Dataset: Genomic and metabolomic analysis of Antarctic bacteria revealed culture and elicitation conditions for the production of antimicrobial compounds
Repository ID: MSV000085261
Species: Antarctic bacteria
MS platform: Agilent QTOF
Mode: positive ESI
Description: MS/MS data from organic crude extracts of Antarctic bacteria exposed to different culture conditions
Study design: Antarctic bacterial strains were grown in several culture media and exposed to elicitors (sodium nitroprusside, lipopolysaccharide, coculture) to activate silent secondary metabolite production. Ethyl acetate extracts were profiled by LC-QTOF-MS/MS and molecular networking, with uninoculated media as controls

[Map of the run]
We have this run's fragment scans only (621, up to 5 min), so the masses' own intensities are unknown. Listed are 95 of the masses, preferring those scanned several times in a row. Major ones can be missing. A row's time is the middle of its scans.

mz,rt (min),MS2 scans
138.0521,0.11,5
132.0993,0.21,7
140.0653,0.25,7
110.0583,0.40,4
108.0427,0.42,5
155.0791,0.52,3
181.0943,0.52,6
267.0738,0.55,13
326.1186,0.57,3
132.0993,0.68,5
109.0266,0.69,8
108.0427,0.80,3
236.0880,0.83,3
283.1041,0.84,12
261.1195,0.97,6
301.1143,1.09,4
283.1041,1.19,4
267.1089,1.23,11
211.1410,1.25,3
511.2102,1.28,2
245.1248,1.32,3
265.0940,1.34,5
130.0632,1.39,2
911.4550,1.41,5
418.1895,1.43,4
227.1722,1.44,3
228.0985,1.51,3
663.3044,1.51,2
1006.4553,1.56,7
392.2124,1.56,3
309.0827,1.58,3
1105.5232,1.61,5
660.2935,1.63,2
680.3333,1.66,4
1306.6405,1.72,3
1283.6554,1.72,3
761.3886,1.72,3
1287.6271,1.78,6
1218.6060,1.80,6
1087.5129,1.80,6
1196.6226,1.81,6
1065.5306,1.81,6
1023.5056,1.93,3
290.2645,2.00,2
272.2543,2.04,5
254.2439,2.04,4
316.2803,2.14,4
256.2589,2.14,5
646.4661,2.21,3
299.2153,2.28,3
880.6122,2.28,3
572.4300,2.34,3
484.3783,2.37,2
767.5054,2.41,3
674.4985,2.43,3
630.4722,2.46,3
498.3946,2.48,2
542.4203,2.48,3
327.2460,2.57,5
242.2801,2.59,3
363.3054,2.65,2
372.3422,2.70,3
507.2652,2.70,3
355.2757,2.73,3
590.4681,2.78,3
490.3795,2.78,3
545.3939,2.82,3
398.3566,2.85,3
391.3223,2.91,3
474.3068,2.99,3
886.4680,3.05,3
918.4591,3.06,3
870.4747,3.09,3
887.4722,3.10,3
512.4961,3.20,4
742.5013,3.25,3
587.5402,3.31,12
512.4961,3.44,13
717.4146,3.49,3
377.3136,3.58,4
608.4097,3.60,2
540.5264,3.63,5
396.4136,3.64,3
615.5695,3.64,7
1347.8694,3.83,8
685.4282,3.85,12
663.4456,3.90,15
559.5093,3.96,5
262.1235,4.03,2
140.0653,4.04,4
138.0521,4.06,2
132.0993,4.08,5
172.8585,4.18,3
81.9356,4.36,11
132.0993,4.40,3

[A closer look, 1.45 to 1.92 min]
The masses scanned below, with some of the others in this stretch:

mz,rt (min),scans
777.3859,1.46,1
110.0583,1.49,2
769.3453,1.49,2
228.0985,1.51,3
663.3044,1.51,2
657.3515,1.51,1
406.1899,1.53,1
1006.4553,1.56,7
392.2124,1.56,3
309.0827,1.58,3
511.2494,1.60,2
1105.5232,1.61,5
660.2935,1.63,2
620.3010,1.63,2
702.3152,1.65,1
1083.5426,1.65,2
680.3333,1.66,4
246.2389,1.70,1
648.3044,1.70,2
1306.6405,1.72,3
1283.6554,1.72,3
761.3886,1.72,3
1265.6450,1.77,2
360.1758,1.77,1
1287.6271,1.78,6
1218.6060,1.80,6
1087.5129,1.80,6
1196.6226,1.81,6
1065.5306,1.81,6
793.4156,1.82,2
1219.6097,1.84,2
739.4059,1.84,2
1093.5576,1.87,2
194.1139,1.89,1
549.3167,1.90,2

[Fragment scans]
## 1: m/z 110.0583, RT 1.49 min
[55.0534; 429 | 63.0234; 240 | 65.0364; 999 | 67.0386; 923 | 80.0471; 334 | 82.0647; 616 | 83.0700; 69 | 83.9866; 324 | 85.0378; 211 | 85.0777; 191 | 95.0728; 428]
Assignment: Precursor loses CO to 82.0647, CH2O to 80.0471, CH3NO to 65.0364. Fragments with one fitting formula: 55.0534 C4H7+.

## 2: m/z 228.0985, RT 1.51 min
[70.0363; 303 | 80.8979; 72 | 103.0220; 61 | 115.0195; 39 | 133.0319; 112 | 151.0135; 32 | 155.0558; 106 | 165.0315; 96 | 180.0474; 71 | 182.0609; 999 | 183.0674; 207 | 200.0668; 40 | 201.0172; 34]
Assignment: Best ion formula, uncertain: C14H14NO2+. A better scan would help confirm this.
Annotated peaks:
182.0609: C12H8NO+ (C2H6O lost)

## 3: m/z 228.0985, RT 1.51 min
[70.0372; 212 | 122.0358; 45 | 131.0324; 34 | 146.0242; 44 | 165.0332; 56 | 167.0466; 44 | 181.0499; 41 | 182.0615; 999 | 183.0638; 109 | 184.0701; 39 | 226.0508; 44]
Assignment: Best ion formula, uncertain: C14H14NO2+. A better scan would help confirm this.

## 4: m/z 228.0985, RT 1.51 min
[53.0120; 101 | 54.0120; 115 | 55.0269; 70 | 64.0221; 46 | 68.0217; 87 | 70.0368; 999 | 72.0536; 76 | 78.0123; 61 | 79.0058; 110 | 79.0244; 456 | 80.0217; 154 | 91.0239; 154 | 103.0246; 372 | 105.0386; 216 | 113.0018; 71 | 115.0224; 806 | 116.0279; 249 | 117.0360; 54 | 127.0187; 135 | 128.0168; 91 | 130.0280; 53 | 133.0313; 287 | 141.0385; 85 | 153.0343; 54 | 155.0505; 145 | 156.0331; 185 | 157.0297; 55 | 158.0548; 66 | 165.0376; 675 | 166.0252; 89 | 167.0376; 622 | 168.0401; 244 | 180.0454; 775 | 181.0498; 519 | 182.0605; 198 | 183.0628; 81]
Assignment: Best ion formula, uncertain: C14H14NO2+. A better scan would help confirm this. Some main peaks are unassigned, so the spectrum may be mixed.

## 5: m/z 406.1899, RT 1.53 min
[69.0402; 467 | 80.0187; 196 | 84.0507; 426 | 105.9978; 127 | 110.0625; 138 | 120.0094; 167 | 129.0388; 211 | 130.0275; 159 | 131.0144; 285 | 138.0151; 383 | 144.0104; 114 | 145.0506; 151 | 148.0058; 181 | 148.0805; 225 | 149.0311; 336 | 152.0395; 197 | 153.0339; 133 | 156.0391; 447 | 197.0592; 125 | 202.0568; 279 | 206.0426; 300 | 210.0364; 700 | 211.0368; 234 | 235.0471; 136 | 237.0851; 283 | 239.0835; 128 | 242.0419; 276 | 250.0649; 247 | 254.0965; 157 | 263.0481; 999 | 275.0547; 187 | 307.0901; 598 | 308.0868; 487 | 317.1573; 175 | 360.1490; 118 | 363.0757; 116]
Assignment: Precursor loses C2H6O to 360.1490.

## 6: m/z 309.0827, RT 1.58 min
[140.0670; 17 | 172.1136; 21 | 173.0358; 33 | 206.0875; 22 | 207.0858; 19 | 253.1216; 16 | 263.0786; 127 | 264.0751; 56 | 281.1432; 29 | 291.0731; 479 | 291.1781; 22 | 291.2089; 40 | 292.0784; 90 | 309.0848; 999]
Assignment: C17H13N2O4+; most likely C17H12N2O4 as [M+H]+. No structure assigned. A better scan would help confirm this.
Candidates for C17H12N2O4 [M+H]+, with the chance of each:
Flazin, O=C(O)c1cc2c([nH]c3ccccc32)c(-c2ccc(CO)o2)n1, p=0.34
none of these, p=0.66
Annotated peaks:
309.0848: C17H13N2O4+ precursor
291.0731: C17H11N2O3+ (H2O lost)
263.0786: C16H11N2O2+ (CH2O2 lost)

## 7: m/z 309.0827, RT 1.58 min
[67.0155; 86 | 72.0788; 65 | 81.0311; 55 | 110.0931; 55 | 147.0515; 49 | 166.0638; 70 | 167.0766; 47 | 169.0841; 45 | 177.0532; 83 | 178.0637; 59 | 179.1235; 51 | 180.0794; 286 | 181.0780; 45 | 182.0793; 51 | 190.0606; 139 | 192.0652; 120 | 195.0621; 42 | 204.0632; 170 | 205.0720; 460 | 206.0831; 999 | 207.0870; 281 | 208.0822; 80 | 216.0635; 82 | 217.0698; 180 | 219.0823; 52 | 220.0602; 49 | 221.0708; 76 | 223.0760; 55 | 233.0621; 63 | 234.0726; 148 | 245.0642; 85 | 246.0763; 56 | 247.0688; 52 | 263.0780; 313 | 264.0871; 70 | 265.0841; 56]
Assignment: Probably not a sample metabolite as such: calcium adduct ion, CaC14H21O3S+.

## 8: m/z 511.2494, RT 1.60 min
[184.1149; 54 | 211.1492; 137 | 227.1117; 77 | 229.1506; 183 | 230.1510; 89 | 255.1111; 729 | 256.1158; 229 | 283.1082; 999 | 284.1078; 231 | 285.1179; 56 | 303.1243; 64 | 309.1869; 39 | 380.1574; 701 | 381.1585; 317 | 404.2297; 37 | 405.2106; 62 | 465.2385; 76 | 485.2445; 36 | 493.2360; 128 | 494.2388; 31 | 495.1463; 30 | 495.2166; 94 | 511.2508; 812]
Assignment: Best ion formula, uncertain: C27H35N4O6+.
Annotated peaks:
511.2508: C27H35N4O6+ precursor
405.2106: C20H29N4O5+
380.1574: C21H22N3O4+
285.1179: C11H17N4O5+
283.1082: C16H15N2O3+
255.1111: C15H15N2O2+
227.1117: C9H15N4O3+
211.1492: C16H19+

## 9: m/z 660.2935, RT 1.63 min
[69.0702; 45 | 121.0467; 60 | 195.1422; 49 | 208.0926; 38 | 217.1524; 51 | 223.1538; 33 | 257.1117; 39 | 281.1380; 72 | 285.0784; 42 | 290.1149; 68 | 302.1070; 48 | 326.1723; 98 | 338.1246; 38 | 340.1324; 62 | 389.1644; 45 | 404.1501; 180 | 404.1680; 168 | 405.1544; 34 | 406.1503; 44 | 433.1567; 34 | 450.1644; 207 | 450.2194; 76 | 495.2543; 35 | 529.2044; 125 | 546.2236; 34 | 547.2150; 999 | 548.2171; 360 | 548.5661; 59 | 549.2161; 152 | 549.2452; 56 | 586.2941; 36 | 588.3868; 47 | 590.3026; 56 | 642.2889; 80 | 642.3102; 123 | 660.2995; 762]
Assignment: Tentatively CC(C)CC(N)C(=O)N1CCCC1C(=O)NC(Cc1ccccc1)C(=O)NC(Cc1ccccc1)C(=O)NC(CC(=O)O)C(=O)O or a related isomer (C33H43N5O8, [M+Na]+).
Candidates for C33H43N5O8 [M+Na]+, with the chance of each:
CC(C)CC(N)C(=O)N1CCCC1C(=O)NC(Cc1ccccc1)C(=O)NC(Cc1ccccc1)C(=O)NC(CC(=O)O)C(=O)O, p=0.45
none of these, p=0.55
Annotated peaks:
660.2995: C33H43N5NaO8+ precursor
642.2889: C33H41N5NaO7+ (H2O lost)
69.0702: C5H9+

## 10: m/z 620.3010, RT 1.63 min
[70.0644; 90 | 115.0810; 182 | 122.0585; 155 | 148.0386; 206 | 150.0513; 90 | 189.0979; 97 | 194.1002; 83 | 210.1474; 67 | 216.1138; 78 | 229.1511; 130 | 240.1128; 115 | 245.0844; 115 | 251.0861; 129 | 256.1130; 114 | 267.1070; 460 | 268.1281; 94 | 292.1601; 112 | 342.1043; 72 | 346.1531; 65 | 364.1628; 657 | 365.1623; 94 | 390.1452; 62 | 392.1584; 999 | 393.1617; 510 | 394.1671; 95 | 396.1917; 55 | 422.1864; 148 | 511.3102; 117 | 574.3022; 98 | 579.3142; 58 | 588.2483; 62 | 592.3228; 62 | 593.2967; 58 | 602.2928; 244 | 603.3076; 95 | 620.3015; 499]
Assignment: Precursor loses H2O to 602.2928. Fragments with one fitting formula: 70.0644 C4H8N+.

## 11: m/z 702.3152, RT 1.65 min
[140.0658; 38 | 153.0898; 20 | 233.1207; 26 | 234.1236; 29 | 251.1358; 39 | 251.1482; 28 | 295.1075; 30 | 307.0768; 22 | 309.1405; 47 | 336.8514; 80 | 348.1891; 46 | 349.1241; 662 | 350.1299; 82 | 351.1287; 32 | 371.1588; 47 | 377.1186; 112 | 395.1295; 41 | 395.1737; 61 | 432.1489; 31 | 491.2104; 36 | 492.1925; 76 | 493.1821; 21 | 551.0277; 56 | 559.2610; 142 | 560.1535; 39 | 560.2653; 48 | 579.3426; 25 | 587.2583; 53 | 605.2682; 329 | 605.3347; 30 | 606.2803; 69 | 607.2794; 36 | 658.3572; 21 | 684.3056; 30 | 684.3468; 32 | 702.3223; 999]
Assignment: Best ion formula, uncertain: C34H45N7NaO8+. Another ion of the same compound would help confirm this.
Annotated peaks:
702.3223: C34H45N7NaO8+ precursor
684.3056: C34H43N7NaO7+ (H2O lost)
560.1535: C24H23N7NaO8+

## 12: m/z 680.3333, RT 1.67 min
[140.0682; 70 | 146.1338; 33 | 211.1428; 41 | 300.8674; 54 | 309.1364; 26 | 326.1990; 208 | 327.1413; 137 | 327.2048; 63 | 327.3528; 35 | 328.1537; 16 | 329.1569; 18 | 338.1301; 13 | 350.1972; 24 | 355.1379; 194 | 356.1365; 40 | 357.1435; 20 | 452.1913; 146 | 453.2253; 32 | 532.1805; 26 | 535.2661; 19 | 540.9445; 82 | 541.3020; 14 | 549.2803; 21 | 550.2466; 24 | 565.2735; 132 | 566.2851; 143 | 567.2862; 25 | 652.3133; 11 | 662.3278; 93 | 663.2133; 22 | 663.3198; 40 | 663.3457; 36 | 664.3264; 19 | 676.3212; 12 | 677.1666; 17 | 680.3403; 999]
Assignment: Best ion formula, uncertain: C34H46N7O8+. A better scan would help confirm this.
Annotated peaks:
680.3403: C34H46N7O8+ precursor
662.3278: C34H44N7O7+ (H2O lost)
652.3133: C32H42N7O8+ (C2H4 lost)
541.3020: C29H41N4O6+
211.1428: C11H19N2O2+

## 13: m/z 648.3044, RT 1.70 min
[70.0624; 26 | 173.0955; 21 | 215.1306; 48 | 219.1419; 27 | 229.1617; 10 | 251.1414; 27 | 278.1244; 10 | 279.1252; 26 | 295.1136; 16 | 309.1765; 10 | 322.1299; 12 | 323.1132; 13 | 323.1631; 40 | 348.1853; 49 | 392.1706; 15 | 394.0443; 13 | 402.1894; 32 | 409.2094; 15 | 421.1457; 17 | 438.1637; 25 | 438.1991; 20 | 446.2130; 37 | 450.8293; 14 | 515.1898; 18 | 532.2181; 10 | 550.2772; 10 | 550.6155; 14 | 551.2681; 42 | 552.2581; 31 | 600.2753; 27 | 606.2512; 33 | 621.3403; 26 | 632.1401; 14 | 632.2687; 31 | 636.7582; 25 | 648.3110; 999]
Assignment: C31H43N7NaO7+; most likely C31H43N7O7 as [M+Na]+. No structure assigned. Another ion of the same compound would help confirm this.
Annotated peaks:
648.3110: C31H43N7NaO7+ precursor
515.1898: C26H28N4NaO6+
229.1617: C8H22N4NaO2+
173.0955: C12H13O+

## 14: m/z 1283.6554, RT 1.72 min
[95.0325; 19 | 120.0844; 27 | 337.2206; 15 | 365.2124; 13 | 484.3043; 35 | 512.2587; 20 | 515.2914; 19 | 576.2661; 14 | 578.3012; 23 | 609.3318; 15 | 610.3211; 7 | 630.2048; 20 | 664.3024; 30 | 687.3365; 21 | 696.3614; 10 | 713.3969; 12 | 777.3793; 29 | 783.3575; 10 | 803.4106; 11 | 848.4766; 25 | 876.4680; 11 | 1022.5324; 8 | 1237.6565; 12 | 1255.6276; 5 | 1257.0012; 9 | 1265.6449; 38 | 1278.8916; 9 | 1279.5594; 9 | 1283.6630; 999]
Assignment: Precursor loses H2O to 1265.6449, C2H4 to 1255.6276, CH2O2 to 1237.6565.

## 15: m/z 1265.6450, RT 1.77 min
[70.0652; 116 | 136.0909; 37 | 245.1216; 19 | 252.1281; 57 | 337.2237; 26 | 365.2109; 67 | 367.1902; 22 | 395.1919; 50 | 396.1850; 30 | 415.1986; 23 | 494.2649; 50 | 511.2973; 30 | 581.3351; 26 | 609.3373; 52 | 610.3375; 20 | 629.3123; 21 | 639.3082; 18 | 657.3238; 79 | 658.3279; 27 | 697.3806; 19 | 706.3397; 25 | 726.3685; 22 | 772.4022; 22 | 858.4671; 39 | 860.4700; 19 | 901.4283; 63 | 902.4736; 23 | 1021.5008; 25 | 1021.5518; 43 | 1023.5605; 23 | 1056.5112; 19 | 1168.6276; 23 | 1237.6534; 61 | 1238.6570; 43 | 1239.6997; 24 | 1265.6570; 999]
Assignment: Precursor loses CO to 1237.6534. Fragments with one fitting formula: 70.0652 C4H8N+. Possible markers: 70.0652 (proline immonium).

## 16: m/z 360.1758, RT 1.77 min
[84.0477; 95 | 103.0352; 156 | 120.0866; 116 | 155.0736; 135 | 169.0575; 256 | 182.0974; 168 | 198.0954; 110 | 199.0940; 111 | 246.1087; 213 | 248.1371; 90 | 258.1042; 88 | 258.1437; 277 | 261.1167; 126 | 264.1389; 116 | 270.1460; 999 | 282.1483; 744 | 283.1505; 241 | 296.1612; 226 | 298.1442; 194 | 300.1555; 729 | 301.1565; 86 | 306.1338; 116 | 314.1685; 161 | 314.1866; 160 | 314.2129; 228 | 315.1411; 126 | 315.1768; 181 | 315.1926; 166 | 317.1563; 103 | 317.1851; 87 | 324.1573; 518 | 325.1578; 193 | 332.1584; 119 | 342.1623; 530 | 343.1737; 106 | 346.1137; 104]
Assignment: Precursor loses 2 H2O to 324.1573, CH2O2 to 314.1685, C2H4O2 to 300.1555, CH2O2 + H2O to 296.1612.

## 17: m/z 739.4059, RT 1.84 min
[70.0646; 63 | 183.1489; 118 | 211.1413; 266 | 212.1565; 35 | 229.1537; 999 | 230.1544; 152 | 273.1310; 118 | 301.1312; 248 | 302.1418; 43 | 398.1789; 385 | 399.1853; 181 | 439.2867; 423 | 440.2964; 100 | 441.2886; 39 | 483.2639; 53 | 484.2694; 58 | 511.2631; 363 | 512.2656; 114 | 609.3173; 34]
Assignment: Best ion formula, uncertain: C37H55N8O8+. A better scan would help confirm this.
Annotated peaks:
229.1537: C11H21N2O3+
183.1489: C10H19N2O+
70.0646: C4H8N+

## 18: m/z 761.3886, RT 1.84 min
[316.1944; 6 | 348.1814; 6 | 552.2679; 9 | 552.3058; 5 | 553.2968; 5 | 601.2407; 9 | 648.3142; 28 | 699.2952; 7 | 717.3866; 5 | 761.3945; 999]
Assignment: Best ion formula, uncertain: C37H54N8NaO8+. Another ion of the same compound would help confirm this.
Annotated peaks:
761.3945: C37H54N8NaO8+ precursor
601.2407: C29H34N6NaO7+

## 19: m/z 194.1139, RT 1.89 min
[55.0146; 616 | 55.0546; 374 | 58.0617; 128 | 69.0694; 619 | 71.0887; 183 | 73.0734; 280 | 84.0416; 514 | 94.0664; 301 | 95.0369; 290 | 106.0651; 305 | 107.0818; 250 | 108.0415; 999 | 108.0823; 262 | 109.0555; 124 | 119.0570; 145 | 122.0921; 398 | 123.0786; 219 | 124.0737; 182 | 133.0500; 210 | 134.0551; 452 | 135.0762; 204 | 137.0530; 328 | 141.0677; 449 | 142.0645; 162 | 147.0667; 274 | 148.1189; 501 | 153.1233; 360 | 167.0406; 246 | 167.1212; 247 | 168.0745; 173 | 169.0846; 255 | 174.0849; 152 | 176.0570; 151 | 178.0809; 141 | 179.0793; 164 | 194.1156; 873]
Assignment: Fragments with one fitting formula: 69.0694 C5H9+, 55.0546 C4H7+.

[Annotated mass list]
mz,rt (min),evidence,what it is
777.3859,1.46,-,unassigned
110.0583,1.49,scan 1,unassigned
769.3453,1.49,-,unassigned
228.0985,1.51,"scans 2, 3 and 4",tentatively C14H14NO2+
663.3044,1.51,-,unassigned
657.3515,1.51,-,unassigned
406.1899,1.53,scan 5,unassigned
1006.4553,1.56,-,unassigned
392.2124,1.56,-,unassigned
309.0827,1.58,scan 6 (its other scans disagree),probably C17H12N2O4 [M+H]+
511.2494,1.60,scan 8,tentatively C27H35N4O6+
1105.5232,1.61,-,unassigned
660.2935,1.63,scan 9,"tentatively CC(C)CC(N)C(=O)N1CCCC1C(=O)NC(Cc1ccccc1)C(=O)NC(Cc1ccccc1)C(=O)NC(CC(=O)O)C(=O)O or an isomer, C33H43N5O8 [M+Na]+"
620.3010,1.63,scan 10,unassigned
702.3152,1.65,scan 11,tentatively C34H45N7NaO8+
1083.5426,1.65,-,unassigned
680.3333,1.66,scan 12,tentatively C34H46N7O8+
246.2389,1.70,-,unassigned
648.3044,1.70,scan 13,probably C31H43N7O7 [M+Na]+
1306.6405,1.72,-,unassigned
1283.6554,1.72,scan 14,unassigned
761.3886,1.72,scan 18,tentatively C37H54N8NaO8+
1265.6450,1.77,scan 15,unassigned
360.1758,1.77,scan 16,unassigned
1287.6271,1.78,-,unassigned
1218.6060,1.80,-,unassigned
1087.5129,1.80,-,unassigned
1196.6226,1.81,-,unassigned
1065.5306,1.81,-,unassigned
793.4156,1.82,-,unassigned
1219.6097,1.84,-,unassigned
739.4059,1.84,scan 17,tentatively C37H55N8O8+
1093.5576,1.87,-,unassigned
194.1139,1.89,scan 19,unassigned
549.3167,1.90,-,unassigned